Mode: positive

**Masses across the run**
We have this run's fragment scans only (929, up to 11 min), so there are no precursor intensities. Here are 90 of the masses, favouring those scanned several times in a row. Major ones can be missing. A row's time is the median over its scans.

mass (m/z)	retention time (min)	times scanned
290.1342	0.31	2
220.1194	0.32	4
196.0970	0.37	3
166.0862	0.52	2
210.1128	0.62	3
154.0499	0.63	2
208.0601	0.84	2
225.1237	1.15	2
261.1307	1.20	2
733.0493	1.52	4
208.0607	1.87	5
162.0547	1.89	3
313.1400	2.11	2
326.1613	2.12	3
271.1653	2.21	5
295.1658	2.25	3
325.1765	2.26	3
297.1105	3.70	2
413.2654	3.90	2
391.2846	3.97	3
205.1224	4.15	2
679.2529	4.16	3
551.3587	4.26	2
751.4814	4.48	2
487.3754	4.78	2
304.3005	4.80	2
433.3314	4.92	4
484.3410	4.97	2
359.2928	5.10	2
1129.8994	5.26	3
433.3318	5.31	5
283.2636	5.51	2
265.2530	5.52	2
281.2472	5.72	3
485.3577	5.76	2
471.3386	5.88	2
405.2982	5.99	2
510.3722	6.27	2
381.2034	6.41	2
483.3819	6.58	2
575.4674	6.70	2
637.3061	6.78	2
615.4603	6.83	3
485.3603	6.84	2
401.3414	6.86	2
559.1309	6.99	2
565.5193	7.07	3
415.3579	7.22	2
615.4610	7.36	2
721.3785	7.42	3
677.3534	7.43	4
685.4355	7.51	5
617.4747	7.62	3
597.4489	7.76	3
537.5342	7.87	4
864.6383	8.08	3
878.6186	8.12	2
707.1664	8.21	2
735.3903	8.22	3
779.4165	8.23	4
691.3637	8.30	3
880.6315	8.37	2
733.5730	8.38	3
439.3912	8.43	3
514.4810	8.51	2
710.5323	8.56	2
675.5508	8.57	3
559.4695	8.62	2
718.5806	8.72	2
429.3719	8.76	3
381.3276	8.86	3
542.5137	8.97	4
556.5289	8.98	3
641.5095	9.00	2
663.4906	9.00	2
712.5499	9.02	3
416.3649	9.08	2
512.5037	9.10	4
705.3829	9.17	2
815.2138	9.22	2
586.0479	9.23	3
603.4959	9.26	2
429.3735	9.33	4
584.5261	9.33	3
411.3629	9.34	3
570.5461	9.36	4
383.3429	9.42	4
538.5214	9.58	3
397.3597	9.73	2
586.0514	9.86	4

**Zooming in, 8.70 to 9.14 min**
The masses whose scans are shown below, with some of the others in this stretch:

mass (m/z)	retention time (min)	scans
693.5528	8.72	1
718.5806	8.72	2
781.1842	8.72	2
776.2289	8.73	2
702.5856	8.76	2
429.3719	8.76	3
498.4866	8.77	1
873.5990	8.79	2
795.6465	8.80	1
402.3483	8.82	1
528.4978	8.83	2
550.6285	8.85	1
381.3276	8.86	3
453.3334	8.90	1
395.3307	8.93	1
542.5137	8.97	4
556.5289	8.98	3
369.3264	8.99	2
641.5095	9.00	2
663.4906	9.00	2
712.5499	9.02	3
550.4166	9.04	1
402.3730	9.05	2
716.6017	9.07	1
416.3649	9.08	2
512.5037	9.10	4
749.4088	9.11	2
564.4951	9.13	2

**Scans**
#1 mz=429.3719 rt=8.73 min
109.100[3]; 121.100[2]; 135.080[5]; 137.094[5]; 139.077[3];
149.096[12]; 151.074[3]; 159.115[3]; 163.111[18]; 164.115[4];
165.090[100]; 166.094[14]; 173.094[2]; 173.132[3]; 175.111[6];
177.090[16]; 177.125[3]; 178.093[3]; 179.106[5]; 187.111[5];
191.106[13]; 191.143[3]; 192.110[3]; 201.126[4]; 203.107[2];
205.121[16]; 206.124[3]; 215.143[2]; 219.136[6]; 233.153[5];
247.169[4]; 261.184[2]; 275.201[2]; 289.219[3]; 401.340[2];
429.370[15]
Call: The ion is C29H49O2+. Confidence 0.98.
Peak assignments: 429.370 = precursor; 233.153 = C15H21O2+; 219.136 = C14H19O2+; 205.121 = C13H17O2+; 191.106 = C12H15O2+; 187.111 = C13H15O+; 179.106 = C11H15O2+; 177.090 = C11H13O2+; 175.111 = C12H15O+; 165.090 = C10H13O2+; 163.111 = C11H15O+; 149.096 = C10H13O+; 135.080 = C9H11O+
Candidates for C29H48O2 [M+H]+, with the chance of each: 0.26 Cc1c(C)c2c(c(C)c1O)CCC(C)(C=CCC(C)CCCC(C)CCCC(C)C)O2; 0.74 other

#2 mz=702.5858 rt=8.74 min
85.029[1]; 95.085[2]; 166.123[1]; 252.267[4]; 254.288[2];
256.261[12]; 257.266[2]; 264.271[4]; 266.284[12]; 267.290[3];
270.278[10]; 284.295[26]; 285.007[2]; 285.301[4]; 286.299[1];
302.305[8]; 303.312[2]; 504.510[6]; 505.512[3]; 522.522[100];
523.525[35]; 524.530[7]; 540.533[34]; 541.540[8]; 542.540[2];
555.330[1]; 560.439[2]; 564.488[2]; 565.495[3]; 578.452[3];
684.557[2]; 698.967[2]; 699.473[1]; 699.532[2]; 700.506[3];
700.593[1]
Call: [M+H]+ of C40H79NO8. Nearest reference: HexCer 34:0;O2; the fit is partial. Sum composition; the individual chains are not resolved.
Peak assignments: 540.533 = C34H70NO3+; 522.522 = C34H68NO2+; 504.510 = C34H66NO+; 284.295 = C18H38NO+; 266.284 = C18H36N+

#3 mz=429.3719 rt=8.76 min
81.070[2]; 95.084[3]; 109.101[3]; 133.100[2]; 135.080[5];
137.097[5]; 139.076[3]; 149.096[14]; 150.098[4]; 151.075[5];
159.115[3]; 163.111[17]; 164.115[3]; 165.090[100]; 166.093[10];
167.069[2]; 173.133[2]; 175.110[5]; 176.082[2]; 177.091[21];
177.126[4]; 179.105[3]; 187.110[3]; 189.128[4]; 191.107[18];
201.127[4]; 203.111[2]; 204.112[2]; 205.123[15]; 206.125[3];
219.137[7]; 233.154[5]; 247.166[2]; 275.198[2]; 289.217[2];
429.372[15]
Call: Ion C29H49O2+, likely [M+H]+ of C29H48O2; structure open. Confidence 0.72.
Peak assignments: 429.372 = precursor; 233.154 = C15H21O2+; 219.137 = C14H19O2+; 205.123 = C13H17O2+; 201.127 = C14H17O+; 191.107 = C12H15O2+; 177.126 = C12H17O+; 177.091 = C11H13O2+; 175.110 = C12H15O+; 165.090 = C10H13O2+; 163.111 = C11H15O+; 151.075 = C9H11O2+; 149.096 = C10H13O+; 137.097 = C9H13O+; 135.080 = C9H11O+

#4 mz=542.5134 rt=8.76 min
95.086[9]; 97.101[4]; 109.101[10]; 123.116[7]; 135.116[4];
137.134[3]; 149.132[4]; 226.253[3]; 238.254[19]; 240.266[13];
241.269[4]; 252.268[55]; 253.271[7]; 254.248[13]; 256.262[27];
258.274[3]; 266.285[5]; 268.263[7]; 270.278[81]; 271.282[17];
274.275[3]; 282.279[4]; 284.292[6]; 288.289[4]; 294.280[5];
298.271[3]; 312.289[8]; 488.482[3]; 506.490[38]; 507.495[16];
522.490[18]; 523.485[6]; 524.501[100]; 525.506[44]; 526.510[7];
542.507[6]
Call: Ion C33H68NO4+, likely [M+H]+ of C33H67NO4; structure open. Confidence 0.98.
Peak assignments: 524.501 = C33H66NO3+ loss of H2O; 506.490 = C33H64NO2+ loss of 2 H2O; 312.289 = C19H38NO2+; 294.280 = C19H36NO+; 288.289 = C17H38NO2+; 282.279 = C18H36NO+; 270.278 = C17H36NO+; 268.263 = C17H34NO+; 266.285 = C18H36N+; 256.262 = C16H34NO+; 254.248 = C16H32NO+; 252.268 = C17H34N+; 238.254 = C16H32N+; 123.116 = C9H15+; 109.101 = C8H13+; 97.101 = C7H13+; 95.086 = C7H11+

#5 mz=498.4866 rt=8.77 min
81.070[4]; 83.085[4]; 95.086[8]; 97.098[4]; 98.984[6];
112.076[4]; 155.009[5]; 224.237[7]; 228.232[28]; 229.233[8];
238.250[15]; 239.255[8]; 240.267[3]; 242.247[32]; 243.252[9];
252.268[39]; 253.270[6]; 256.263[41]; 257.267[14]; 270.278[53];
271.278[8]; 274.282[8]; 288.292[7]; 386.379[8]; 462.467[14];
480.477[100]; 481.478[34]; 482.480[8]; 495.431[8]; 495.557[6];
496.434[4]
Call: Ion C31H64NO3+, likely [M+H]+ of C31H63NO3; structure open. Confidence 0.98.
Peak assignments: 480.477 = C31H62NO2+ loss of H2O; 462.467 = C31H60NO+ loss of 2 H2O; 288.292 = C17H38NO2+; 270.278 = C17H36NO+; 256.263 = C16H34NO+; 252.268 = C17H34N+; 242.247 = C15H32NO+; 228.232 = C14H30NO+; 224.237 = C15H30N+; 95.086 = C7H11+; 83.085 = C6H11+

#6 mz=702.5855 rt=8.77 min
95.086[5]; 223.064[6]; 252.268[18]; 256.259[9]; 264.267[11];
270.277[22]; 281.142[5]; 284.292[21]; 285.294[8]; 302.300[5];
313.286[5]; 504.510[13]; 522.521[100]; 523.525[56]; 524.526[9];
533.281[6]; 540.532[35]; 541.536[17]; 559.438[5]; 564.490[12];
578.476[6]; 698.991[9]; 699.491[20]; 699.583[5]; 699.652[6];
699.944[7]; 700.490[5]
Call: Tentatively the lipid HexCer 34:0;O2 (C40H79NO8, [M+H]+). Confidence 0.60.
Peak assignments: 540.532 = C34H70NO3+; 523.525 = C38H67+; 522.521 = C34H68NO2+; 504.510 = C34H66NO+; 270.277 = C17H36NO+; 264.267 = C18H34N+; 252.268 = C17H34N+; 95.086 = C7H11+

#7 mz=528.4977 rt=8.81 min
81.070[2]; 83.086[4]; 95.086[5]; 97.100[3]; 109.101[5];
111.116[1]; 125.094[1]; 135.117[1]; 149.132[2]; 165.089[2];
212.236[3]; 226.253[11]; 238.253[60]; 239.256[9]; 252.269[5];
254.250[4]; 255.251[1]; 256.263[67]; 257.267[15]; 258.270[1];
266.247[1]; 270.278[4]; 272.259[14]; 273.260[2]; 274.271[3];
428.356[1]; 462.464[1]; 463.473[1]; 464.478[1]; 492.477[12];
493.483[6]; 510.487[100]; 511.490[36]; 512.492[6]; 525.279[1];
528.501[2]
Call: Tentatively the lipid Cer 32:0;O3 (C32H65NO4, [M+H]+). Confidence 0.54.
Peak assignments: 528.501 = precursor; 510.487 = C32H64NO3+ loss of H2O; 492.477 = C32H62NO2+ loss of 2 H2O; 272.259 = C16H34NO2+; 270.278 = C17H36NO+; 256.263 = C16H34NO+; 252.269 = C17H34N+; 238.253 = C16H32N+; 226.253 = C15H32N+; 109.101 = C8H13+; 95.086 = C7H11+

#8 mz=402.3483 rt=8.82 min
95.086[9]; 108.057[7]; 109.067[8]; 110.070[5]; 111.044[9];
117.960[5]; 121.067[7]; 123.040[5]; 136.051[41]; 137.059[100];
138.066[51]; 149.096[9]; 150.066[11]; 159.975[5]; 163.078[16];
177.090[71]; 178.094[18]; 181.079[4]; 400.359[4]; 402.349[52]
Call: Tentative formulas, best first: C25H44N3O+, score 0.58. The first would be C25H43N3O as [M+H]+. Assuming C25H44N3O+: assigned ions: 150.066 C7H8N3O+, 149.096 C10H13O+, 138.066 C6H8N3O+, 136.051 C6H6N3O+, 110.070 C5H8N3+, 95.086 C7H11+. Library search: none.

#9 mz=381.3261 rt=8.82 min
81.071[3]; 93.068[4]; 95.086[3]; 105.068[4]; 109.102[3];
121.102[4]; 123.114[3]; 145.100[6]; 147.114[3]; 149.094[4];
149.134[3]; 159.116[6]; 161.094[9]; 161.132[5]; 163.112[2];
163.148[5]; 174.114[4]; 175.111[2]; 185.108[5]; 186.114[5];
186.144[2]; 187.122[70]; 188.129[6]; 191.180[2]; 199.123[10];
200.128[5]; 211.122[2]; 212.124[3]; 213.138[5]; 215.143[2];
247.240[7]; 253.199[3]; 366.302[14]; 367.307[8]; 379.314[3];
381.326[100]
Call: Small ions: 121.102 C9H13+. Tentative formulas, best first: C26H41N2+, score 0.37. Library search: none.

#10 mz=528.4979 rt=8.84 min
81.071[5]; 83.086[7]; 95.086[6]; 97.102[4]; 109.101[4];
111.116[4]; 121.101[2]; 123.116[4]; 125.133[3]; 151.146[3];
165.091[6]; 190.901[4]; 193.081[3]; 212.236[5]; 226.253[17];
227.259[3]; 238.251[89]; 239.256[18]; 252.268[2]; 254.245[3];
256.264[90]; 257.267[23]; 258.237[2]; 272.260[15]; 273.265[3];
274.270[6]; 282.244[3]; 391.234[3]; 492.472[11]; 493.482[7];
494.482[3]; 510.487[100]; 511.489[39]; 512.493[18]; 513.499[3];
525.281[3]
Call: Tentatively the lipid Cer 32:0;O3 (C32H65NO4, [M+H]+). Confidence 0.54.
Peak assignments: 510.487 = C32H64NO3+ loss of H2O; 272.260 = C16H34NO2+; 256.264 = C16H34NO+; 238.251 = C16H32N+; 226.253 = C15H32N+; 212.236 = C14H30N+; 165.091 = C10H13O2+; 111.116 = C8H15+; 109.101 = C8H13+; 97.102 = C7H13+; 95.086 = C7H11+; 83.086 = C6H11+; 81.071 = C6H9+

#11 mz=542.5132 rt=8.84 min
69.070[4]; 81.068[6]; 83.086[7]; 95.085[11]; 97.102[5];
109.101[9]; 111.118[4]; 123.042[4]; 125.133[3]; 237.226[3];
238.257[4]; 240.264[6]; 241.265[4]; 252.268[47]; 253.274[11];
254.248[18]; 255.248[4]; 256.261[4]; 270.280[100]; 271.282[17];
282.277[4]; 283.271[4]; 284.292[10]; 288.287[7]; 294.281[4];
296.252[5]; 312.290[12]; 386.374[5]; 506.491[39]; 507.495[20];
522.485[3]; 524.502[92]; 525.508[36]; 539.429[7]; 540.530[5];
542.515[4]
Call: Ion C33H68NO4+, likely [M+H]+ of C33H67NO4; structure open. Confidence 0.98.
Peak assignments: 542.515 = precursor; 524.502 = C33H66NO3+ loss of H2O; 506.491 = C33H64NO2+ loss of 2 H2O; 312.290 = C19H38NO2+; 288.287 = C17H38NO2+; 282.277 = C18H36NO+; 270.280 = C17H36NO+; 254.248 = C16H32NO+; 252.268 = C17H34N+; 109.101 = C8H13+; 97.102 = C7H13+; 95.085 = C7H11+; 83.086 = C6H11+

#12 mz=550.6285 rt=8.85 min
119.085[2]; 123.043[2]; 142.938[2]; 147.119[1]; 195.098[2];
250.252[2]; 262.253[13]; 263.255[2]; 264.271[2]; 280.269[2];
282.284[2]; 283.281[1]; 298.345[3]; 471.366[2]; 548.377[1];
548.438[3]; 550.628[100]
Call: Best ion formula, uncertain: C38H80N+.

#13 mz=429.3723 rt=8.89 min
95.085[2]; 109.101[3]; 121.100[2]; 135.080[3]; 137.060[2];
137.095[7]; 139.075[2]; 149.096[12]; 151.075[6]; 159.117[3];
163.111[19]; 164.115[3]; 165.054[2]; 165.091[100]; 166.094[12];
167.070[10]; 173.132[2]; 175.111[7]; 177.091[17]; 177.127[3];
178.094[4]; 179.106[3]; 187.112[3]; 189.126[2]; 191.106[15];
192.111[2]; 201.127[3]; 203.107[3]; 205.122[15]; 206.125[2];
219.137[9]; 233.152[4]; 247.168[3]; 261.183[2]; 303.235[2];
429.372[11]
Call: The ion is C29H49O2+. Confidence 0.99.
Peak assignments: 429.372 = precursor; 219.137 = C14H19O2+; 205.122 = C13H17O2+; 191.106 = C12H15O2+; 177.091 = C11H13O2+; 175.111 = C12H15O+; 165.091 = C10H13O2+; 163.111 = C11H15O+; 151.075 = C9H11O2+; 149.096 = C10H13O+; 137.095 = C9H13O+
Candidates, with the chance of each: 0.12 Cc1c(C)c2c(c(C)c1O)C=CC(C)(CCCC(C)CCCC(C)CCCC(C)C)O2 as [M+H]+; 0.09 Tocopherylquinone, CC1=C(C)C(=O)C(CCC(C)(O)CCCC(C)CCCC(C)CCCC(C)C)=C(C)C1=O as [M+H-H2O]+; 0.04 Cc1c(C)c2c(c(C)c1O)CCC(C)(CCCC(C)CCCC(C)CCCC(C)(C)O)O2 as [M+H-H2O]+; 0.03 13-hydroxy-alpha-tocopherol, Cc1c(C)c2c(c(C)c1O)CCC(C)(CCCC(C)CCCC(C)CCCC(C)CO)O2 as [M+H-H2O]+; 0.72 other

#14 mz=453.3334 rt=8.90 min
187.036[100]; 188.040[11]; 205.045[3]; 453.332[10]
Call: Best ion formula, uncertain: C28H46NaO3+. Confidence 0.58.
Peak assignments: 453.332 = precursor; 187.036 = C9H8NaO3+
Candidates for C28H46O3 [M+Na]+, with the chance of each: 0.11 Cc1c(O)cc2c(c1C=O)OC(C)(CCCC(C)CCCC(C)CCCC(C)C)CC2; 0.10 Cc1cc(O)c(C=O)c2c1OC(C)(CCCC(C)CCCC(C)CCCC(C)C)CC2; 0.06 CC(=O)c1c(O)ccc2c1OC(C)(CCCC(C)CCCC(C)CCCC(C)C)CC2; 0.04 CC(=O)c1cc2c(cc1O)OC(C)(CCCC(C)CCCC(C)CCCC(C)C)CC2; 0.69 other

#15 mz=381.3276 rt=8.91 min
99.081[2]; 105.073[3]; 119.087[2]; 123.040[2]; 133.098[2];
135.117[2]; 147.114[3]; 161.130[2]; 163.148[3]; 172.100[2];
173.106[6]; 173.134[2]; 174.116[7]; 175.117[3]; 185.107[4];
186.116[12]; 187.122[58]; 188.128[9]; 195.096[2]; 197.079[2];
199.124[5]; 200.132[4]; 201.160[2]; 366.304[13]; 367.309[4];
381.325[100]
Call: Tentative formulas, best first: C26H41N2+, score 0.38. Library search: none.

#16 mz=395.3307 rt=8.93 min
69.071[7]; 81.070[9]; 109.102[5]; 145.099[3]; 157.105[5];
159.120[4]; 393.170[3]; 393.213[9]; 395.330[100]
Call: Best ion formula, uncertain: C28H43O+. This spectrum alone may not be enough to confirm it.

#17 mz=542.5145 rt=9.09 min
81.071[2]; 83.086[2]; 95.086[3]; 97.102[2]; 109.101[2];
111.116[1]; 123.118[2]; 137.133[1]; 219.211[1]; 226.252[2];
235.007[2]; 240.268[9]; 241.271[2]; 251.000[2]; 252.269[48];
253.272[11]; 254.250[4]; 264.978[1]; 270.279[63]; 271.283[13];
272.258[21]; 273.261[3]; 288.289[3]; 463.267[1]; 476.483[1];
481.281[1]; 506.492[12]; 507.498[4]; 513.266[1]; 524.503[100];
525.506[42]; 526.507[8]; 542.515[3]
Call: Ion C33H68NO4+, likely [M+H]+ of C33H67NO4; structure open. Confidence 1.00.
Peak assignments: 542.515 = precursor; 524.503 = C33H66NO3+ loss of H2O; 506.492 = C33H64NO2+ loss of 2 H2O; 272.258 = C16H34NO2+; 270.279 = C17H36NO+; 252.269 = C17H34N+; 240.268 = C16H34N+

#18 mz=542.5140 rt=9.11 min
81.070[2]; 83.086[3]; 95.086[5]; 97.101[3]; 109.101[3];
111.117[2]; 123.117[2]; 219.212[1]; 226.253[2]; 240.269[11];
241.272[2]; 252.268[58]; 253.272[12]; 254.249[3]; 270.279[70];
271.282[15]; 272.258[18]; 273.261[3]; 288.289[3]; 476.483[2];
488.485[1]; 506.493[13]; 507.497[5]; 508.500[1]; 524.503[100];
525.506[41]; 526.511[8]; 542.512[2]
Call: Ion C33H68NO4+, likely [M+H]+ of C33H67NO4; structure open. Confidence 1.00. Likely class: Sphingolipids.
Peak assignments: 542.512 = precursor; 524.503 = C33H66NO3+ loss of H2O; 506.493 = C33H64NO2+ loss of 2 H2O; 272.258 = C16H34NO2+; 270.279 = C17H36NO+; 252.268 = C17H34N+; 240.269 = C16H34N+; 95.086 = C7H11+

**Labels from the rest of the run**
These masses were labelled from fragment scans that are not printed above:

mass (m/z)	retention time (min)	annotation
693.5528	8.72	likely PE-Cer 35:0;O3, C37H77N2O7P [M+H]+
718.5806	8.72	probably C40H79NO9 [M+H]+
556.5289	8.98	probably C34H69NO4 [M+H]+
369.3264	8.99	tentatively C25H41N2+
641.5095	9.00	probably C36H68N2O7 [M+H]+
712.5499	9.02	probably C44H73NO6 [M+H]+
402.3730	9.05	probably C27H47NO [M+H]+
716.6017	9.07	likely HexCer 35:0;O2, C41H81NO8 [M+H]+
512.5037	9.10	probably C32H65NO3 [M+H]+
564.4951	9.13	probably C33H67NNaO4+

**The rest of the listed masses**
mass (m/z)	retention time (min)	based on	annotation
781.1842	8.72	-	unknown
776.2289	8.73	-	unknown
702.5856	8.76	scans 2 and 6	tentatively HexCer 34:0;O2 or an isomer, C40H79NO8 [M+H]+
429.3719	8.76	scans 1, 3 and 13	probably C29H48O2 [M+H]+
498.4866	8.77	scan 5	probably C31H63NO3 [M+H]+
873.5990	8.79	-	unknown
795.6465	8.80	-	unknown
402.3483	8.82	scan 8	unknown
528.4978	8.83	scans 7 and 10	tentatively Cer 32:0;O3, C32H65NO4 [M+H]+
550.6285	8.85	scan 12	tentatively C38H80N+
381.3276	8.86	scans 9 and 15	unknown
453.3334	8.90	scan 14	tentatively C28H46NaO3+
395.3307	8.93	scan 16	tentatively C28H43O+
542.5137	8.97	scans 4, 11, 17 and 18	probably C33H67NO4 [M+H]+
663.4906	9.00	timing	probably [M+Na]+ of the molecule that gives 641.5095 (C36H68N2O7)
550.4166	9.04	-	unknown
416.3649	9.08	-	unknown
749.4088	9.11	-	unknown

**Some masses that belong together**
- At 9.00 min, 2 masses probably come from one molecule, C36H68N2O7: 641.5095 [M+H]+ and 663.4906 [M+Na]+.